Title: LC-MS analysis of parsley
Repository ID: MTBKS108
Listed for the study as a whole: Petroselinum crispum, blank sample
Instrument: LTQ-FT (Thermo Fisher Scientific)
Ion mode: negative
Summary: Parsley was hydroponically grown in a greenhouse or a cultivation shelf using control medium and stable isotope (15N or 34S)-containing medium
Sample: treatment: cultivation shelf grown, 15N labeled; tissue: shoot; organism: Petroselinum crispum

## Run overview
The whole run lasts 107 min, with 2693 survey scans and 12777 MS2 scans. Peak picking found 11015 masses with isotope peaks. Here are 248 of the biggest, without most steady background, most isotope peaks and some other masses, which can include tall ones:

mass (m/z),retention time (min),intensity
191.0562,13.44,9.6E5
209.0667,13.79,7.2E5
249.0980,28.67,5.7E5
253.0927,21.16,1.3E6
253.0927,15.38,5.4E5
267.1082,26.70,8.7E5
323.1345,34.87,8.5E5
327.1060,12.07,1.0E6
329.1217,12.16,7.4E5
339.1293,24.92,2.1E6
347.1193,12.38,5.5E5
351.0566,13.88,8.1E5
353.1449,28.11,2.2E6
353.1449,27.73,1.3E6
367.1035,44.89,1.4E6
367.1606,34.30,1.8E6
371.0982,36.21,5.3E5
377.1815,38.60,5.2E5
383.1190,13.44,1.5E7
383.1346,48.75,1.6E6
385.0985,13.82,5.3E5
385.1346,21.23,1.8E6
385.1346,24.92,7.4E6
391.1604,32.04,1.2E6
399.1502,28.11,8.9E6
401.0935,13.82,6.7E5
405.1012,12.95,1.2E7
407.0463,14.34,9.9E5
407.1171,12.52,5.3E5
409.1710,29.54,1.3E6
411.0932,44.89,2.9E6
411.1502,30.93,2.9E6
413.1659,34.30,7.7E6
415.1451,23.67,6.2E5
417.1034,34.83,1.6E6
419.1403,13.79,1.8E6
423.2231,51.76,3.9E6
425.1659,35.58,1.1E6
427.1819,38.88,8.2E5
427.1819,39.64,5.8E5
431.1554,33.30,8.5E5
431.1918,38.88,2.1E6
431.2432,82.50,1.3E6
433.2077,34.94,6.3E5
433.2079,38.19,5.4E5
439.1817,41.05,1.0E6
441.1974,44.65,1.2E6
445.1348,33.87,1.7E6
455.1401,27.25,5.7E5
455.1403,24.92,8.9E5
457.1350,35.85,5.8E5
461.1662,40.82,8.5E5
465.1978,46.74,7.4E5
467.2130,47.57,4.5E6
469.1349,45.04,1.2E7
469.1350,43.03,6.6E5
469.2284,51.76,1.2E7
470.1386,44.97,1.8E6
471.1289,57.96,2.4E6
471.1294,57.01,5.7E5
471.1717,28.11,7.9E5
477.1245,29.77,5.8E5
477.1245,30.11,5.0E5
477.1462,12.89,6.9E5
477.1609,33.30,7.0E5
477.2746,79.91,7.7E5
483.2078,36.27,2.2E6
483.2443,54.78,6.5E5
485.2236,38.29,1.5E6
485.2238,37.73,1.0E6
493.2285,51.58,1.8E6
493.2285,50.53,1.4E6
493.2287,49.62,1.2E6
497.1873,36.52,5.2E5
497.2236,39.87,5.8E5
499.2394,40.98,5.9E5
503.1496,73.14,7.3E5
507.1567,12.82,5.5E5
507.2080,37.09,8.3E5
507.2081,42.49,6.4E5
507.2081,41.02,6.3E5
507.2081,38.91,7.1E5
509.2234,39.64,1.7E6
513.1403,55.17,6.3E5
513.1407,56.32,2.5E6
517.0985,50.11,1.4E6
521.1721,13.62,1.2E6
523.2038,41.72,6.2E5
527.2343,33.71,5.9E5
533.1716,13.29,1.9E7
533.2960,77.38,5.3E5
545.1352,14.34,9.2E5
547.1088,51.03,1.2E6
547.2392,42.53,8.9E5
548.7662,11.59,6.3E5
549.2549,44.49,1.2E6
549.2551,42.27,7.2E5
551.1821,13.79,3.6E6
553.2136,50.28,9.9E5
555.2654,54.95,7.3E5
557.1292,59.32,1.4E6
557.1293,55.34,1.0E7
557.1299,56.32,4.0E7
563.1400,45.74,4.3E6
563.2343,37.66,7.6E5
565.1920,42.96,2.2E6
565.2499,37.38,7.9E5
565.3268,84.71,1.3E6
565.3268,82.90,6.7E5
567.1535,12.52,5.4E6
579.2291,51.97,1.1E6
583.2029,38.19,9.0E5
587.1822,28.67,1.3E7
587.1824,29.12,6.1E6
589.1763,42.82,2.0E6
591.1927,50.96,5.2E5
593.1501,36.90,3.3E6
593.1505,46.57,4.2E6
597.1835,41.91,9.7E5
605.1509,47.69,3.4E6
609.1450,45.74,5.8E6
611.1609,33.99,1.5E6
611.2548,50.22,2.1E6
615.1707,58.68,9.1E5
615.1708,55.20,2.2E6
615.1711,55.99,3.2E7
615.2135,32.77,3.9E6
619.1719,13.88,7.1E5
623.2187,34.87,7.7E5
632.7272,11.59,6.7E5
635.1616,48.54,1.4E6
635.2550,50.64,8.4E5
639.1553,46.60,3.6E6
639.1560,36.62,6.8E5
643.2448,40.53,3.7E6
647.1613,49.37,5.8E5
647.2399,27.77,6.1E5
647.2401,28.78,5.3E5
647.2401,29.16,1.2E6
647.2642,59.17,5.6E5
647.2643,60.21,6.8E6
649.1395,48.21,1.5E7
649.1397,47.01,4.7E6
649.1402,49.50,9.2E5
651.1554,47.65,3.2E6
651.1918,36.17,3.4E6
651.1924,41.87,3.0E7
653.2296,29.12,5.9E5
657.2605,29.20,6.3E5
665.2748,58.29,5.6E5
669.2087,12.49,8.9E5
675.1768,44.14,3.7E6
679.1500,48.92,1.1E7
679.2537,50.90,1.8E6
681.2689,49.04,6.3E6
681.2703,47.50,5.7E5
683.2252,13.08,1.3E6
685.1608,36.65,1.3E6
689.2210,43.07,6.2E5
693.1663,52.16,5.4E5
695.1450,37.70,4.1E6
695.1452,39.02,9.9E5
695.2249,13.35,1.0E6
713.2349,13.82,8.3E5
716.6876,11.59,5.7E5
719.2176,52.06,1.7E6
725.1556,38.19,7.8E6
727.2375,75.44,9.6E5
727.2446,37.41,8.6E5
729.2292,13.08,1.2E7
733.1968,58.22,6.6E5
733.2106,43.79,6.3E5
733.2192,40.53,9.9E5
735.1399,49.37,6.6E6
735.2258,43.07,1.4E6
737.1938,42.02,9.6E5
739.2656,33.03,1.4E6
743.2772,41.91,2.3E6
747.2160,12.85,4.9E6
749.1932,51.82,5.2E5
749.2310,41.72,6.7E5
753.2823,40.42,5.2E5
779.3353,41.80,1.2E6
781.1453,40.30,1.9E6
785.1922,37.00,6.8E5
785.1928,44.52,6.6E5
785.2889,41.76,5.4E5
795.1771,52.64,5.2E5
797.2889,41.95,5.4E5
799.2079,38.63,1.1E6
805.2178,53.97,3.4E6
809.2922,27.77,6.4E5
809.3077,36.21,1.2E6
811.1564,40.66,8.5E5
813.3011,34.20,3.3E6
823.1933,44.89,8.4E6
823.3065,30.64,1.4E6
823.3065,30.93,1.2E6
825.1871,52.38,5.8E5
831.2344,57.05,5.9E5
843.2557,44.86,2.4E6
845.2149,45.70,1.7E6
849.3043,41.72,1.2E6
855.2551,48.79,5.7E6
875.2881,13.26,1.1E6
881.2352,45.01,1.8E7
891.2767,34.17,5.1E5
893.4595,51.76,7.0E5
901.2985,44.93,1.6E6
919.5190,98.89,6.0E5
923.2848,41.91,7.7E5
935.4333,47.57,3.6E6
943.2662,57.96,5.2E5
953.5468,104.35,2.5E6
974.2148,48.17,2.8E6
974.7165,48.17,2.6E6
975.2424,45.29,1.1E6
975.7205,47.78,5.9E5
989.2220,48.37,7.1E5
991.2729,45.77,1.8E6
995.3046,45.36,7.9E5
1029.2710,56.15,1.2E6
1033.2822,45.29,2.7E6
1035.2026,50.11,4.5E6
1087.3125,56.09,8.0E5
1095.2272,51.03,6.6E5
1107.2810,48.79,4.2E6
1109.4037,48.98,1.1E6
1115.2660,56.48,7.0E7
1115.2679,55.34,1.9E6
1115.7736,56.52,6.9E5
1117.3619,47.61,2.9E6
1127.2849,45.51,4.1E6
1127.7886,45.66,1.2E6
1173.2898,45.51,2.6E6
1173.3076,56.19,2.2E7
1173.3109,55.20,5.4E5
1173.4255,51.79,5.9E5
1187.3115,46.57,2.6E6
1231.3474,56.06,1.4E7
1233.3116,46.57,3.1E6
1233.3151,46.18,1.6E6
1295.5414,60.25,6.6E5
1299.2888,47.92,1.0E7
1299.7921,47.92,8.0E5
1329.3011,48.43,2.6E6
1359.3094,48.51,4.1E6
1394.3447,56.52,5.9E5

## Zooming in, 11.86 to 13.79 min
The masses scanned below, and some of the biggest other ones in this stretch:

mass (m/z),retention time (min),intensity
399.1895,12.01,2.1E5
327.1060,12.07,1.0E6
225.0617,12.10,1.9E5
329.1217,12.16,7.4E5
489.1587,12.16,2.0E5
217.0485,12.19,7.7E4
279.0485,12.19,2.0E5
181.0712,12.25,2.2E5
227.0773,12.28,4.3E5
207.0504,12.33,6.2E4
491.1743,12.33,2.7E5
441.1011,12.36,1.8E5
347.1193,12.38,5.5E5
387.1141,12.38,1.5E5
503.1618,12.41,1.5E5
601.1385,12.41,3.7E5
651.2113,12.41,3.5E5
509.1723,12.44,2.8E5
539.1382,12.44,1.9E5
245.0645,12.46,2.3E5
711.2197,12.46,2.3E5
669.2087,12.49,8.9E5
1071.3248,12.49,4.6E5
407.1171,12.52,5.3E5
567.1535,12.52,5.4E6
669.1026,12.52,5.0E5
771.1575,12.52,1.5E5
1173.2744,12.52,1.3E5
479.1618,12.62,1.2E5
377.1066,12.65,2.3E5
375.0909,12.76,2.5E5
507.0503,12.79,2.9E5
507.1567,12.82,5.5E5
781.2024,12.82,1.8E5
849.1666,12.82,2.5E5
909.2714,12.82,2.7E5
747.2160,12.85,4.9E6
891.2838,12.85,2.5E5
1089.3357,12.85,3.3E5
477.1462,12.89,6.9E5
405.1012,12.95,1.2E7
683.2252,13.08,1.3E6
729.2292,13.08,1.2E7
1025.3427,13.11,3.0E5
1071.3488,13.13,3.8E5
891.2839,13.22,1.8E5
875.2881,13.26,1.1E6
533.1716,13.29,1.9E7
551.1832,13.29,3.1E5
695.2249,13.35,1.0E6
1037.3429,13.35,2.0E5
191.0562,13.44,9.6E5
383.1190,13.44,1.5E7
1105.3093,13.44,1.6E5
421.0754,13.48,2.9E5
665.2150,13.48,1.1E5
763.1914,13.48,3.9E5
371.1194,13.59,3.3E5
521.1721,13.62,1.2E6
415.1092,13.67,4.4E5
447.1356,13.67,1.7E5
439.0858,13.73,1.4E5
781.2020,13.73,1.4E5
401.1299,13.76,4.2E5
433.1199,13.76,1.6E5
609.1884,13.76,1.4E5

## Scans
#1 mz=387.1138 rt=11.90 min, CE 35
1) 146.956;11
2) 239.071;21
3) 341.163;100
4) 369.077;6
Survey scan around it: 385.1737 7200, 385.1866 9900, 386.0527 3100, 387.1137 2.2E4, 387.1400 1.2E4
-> Best ion formula, uncertain: C13H23O13-. Some main peaks are unassigned, so the spectrum may be mixed.

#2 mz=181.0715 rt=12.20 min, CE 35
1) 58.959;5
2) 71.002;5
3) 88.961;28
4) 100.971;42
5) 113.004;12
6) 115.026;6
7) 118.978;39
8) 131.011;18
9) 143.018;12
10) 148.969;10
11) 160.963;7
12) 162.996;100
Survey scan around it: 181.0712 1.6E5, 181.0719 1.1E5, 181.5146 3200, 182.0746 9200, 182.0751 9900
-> Best ion formula, uncertain: C6H13O6-. Some main peaks are unassigned, so the spectrum may be mixed.

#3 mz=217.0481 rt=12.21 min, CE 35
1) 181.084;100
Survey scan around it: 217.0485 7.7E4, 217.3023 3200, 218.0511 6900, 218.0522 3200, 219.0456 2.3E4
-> Appears at about the same time as scan 2, and the two masses fit one molecule, C6H14O6, as [M-H]- there and [M+Cl]- here. That would make the ion C6H14ClO6-.

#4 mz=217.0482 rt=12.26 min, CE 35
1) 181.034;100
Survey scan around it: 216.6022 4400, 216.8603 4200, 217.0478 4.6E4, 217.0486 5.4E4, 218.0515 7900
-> Comes out with scan 2, and the two masses fit one molecule, C6H14O6, as [M-H]- there and [M+Cl]- here. So this ion is probably C6H14ClO6-.

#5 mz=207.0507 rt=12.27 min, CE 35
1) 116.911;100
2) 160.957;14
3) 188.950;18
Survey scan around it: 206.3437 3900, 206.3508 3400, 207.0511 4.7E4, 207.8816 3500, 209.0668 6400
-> Best ion formula, uncertain: C7H11O7-. Another ion of the same compound would help confirm this. Some main peaks are unassigned, so the spectrum may be mixed.

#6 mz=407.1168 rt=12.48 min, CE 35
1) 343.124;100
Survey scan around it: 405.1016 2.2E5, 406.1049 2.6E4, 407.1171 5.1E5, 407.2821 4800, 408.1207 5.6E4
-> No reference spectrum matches. Tentative formulas, best first: C20H23O7S-, score 0.33.

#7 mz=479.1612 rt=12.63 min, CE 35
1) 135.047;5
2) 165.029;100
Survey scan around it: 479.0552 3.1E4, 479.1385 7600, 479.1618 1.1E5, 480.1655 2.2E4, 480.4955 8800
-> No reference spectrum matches. Tentative formulas, best first: C24H26F3N2O3S-, score 0.65. Top candidate: [M-H]- of C24H27F3N2O3S.

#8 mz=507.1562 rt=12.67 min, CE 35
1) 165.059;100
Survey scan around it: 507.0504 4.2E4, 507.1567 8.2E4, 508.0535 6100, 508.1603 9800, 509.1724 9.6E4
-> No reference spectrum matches. Tentative formulas, best first: C28H25F2N2O3S-, score 0.40.

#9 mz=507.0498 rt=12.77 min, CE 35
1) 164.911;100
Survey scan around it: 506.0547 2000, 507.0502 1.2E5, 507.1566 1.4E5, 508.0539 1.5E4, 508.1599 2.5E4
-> Likely inorganic or metal-containing ion. (p = 0.65) The spectrum may be mixed.

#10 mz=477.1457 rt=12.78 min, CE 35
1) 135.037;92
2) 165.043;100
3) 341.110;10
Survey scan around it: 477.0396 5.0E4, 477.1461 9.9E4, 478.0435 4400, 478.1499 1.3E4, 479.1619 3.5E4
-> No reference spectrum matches. Tentative formulas, best first: C24H24F3N2O3S-, score 0.64. Top candidate: [M-H]- of C24H25F3N2O3S.

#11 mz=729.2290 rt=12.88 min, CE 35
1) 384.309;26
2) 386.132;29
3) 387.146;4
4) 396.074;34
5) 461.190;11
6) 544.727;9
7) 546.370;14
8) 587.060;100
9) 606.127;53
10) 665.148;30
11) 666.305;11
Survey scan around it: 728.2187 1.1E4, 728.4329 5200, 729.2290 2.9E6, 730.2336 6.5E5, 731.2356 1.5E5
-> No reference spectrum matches. Tentative formulas, best first: C26H41N4O20-, score 0.29; C38H37N2O13-, score 0.17.

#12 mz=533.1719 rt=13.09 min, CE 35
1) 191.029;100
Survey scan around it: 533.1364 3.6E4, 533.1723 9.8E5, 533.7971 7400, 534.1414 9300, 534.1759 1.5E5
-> Best ion formula, uncertain: C19H33O17-. This scan alone may not settle the call. Some main peaks are unassigned, so the spectrum may be mixed.

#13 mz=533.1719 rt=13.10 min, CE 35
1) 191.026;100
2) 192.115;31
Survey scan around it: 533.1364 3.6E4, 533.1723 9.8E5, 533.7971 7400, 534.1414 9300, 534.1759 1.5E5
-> Best ion formula, uncertain: C19H33O17-. This scan alone may not settle the call. Some main peaks are unassigned, so the spectrum may be mixed.

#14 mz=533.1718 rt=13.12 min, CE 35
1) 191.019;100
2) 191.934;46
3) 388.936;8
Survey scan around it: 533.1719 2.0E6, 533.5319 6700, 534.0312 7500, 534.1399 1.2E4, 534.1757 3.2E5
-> Best ion formula, uncertain: C19H33O17-. This scan alone may not settle the call. (p = 0.79)

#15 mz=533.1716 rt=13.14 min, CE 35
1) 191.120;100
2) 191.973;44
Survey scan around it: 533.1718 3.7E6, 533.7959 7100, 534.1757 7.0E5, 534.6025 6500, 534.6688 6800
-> Best ion formula, uncertain: C19H33O17-. This scan alone may not settle the call. Some main peaks are unassigned, so the spectrum may be mixed.

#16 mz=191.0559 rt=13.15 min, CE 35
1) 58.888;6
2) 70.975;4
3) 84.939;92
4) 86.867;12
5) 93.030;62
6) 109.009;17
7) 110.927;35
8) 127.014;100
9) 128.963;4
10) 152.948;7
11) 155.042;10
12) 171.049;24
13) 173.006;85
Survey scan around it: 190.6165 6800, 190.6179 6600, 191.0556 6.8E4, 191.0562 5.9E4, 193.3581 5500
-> Best ion formula, uncertain: C7H11O6-. Some main peaks are unassigned, so the spectrum may be mixed. The spectrum may be mixed.

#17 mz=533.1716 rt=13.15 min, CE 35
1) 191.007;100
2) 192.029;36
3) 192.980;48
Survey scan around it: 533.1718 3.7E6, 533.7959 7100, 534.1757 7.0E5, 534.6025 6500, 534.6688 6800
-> Best ion formula, uncertain: C19H33O17-. This scan alone may not settle the call. Some main peaks are unassigned, so the spectrum may be mixed.

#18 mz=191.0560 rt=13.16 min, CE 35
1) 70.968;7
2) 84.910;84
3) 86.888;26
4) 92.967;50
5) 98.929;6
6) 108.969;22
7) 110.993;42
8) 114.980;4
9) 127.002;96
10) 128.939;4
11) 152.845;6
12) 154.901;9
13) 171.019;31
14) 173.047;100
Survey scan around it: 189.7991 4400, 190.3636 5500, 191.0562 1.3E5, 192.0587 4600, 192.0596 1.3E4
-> Ion C7H11O6-, likely [M-H]- of C7H12O6; structure open. Some main peaks are unassigned, so the spectrum may be mixed.

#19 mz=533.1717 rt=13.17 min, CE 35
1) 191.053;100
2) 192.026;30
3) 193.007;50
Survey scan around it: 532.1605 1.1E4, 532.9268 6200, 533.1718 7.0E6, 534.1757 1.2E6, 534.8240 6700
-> Best ion formula, uncertain: C19H33O17-. This scan alone may not settle the call. Some main peaks are unassigned, so the spectrum may be mixed.

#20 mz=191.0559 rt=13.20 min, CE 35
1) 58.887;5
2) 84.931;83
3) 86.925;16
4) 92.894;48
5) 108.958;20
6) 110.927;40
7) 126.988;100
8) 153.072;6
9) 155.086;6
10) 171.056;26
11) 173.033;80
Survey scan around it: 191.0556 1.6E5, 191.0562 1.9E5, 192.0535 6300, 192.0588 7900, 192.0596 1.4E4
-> Best ion formula, uncertain: C7H11O6-. Some main peaks are unassigned, so the spectrum may be mixed. The spectrum may be mixed.

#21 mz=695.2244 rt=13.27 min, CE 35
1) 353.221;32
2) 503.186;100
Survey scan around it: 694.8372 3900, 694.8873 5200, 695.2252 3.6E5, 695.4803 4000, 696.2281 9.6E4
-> Best ion formula, uncertain: C25H43O22-. This scan alone may not settle the call.

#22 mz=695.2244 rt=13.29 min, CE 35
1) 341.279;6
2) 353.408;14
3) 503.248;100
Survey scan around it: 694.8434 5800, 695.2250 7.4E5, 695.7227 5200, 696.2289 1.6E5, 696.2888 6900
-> Best ion formula, uncertain: C25H43O22-. This scan alone may not settle the call. (p = 0.71)

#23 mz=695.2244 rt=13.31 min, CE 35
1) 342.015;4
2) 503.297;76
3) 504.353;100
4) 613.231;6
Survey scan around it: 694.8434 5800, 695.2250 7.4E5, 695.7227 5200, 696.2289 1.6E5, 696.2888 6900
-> Best ion formula, uncertain: C25H43O22-. This scan alone may not settle the call. Some main peaks are unassigned, so the spectrum may be mixed.

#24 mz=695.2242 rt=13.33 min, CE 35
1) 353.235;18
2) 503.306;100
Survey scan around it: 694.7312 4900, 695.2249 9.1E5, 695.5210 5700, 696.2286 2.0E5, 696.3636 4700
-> Best ion formula, uncertain: C25H43O22-. This scan alone may not settle the call. Some main peaks are unassigned, so the spectrum may be mixed.

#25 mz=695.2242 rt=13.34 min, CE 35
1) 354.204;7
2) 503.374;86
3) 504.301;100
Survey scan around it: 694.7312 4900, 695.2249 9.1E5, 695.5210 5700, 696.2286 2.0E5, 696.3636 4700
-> Best ion formula, uncertain: C25H43O22-. This scan alone may not settle the call. Some main peaks are unassigned, so the spectrum may be mixed.

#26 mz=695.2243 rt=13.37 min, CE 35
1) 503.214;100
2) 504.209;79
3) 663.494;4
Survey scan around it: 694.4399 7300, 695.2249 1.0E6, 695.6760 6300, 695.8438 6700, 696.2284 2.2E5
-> Best ion formula, uncertain: C25H43O22-. This scan alone may not settle the call. (p = 0.71)

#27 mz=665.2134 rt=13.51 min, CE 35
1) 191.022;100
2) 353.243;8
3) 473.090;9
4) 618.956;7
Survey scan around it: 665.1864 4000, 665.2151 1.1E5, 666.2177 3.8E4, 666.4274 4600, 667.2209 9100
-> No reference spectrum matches. Tentative formulas, best first: C37H33N2O10-, score 0.42.

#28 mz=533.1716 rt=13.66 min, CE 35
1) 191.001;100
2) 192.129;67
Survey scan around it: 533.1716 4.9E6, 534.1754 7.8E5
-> Best ion formula, uncertain: C19H33O17-. This scan alone may not settle the call. Some main peaks are unassigned, so the spectrum may be mixed.

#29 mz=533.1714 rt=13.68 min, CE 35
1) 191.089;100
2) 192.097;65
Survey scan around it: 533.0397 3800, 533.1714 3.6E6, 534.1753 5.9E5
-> Best ion formula, uncertain: C19H33O17-. This scan alone may not settle the call. Some main peaks are unassigned, so the spectrum may be mixed.

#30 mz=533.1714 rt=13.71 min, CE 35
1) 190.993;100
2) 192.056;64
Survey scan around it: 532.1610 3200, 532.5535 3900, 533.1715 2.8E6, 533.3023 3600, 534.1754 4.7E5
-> Best ion formula, uncertain: C19H33O17-. This scan alone may not settle the call. Some main peaks are unassigned, so the spectrum may be mixed.

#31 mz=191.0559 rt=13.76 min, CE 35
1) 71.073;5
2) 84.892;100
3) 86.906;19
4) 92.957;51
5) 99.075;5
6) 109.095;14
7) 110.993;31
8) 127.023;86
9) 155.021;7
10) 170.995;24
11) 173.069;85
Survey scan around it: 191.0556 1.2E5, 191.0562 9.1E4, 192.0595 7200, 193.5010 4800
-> The ion is C7H11O6-. Some main peaks are unassigned, so the spectrum may be mixed.

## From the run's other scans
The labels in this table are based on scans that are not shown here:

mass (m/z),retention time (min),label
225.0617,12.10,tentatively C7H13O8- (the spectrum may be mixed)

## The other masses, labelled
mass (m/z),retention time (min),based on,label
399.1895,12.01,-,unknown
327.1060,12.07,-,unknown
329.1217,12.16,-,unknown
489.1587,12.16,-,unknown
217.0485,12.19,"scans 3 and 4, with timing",probably [M+Cl]- of the molecule that gives 181.0712 (tentatively C6H14O6)
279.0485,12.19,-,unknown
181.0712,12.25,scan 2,"tentatively C6H13O6- (the spectrum may be mixed), which with 227.0773 and 217.0485 fits [M-H]- of C6H14O6"
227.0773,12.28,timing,probably [M+HCOO]- of the molecule that gives 181.0712 (tentatively C6H14O6)
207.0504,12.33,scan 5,tentatively C7H11O7- (the spectrum may be mixed)
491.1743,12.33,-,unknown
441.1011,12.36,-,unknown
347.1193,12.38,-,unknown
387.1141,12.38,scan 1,tentatively C13H23O13- (the spectrum may be mixed)
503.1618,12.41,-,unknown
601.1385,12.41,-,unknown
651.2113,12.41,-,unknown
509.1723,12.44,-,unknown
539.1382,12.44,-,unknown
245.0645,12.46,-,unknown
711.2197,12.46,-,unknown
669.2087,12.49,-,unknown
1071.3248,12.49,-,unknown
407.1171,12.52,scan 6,unknown
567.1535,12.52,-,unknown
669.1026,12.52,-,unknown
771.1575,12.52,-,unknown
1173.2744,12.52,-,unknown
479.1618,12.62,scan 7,unknown
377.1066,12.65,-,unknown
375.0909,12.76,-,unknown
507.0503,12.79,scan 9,probably an inorganic or metal-containing ion
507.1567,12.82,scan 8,unknown
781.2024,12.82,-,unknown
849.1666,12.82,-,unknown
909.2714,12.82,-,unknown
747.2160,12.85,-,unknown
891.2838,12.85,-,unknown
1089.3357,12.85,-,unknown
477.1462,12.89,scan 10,unknown
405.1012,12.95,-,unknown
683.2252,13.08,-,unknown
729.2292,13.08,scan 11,unknown
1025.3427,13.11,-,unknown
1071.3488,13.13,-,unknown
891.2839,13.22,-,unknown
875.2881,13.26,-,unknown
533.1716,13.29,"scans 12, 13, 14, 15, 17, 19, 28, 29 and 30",tentatively C19H33O17- (the spectrum may be mixed)
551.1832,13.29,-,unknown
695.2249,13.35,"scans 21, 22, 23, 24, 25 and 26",tentatively C25H43O22-
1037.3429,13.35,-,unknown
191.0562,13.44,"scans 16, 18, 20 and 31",probably C7H12O6 [M-H]- (the spectrum may be mixed)
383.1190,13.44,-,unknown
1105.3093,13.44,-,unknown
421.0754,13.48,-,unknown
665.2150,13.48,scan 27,unknown
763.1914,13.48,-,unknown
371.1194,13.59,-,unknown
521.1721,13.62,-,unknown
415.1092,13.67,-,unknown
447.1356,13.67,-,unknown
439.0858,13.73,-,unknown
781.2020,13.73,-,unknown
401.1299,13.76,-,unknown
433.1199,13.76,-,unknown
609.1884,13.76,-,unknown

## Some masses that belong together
- At 12.25 min, 3 masses probably come from one molecule, C6H14O6: 181.0712 [M-H]-, 227.0773 [M+HCOO]- and 217.0485 [M+Cl]-.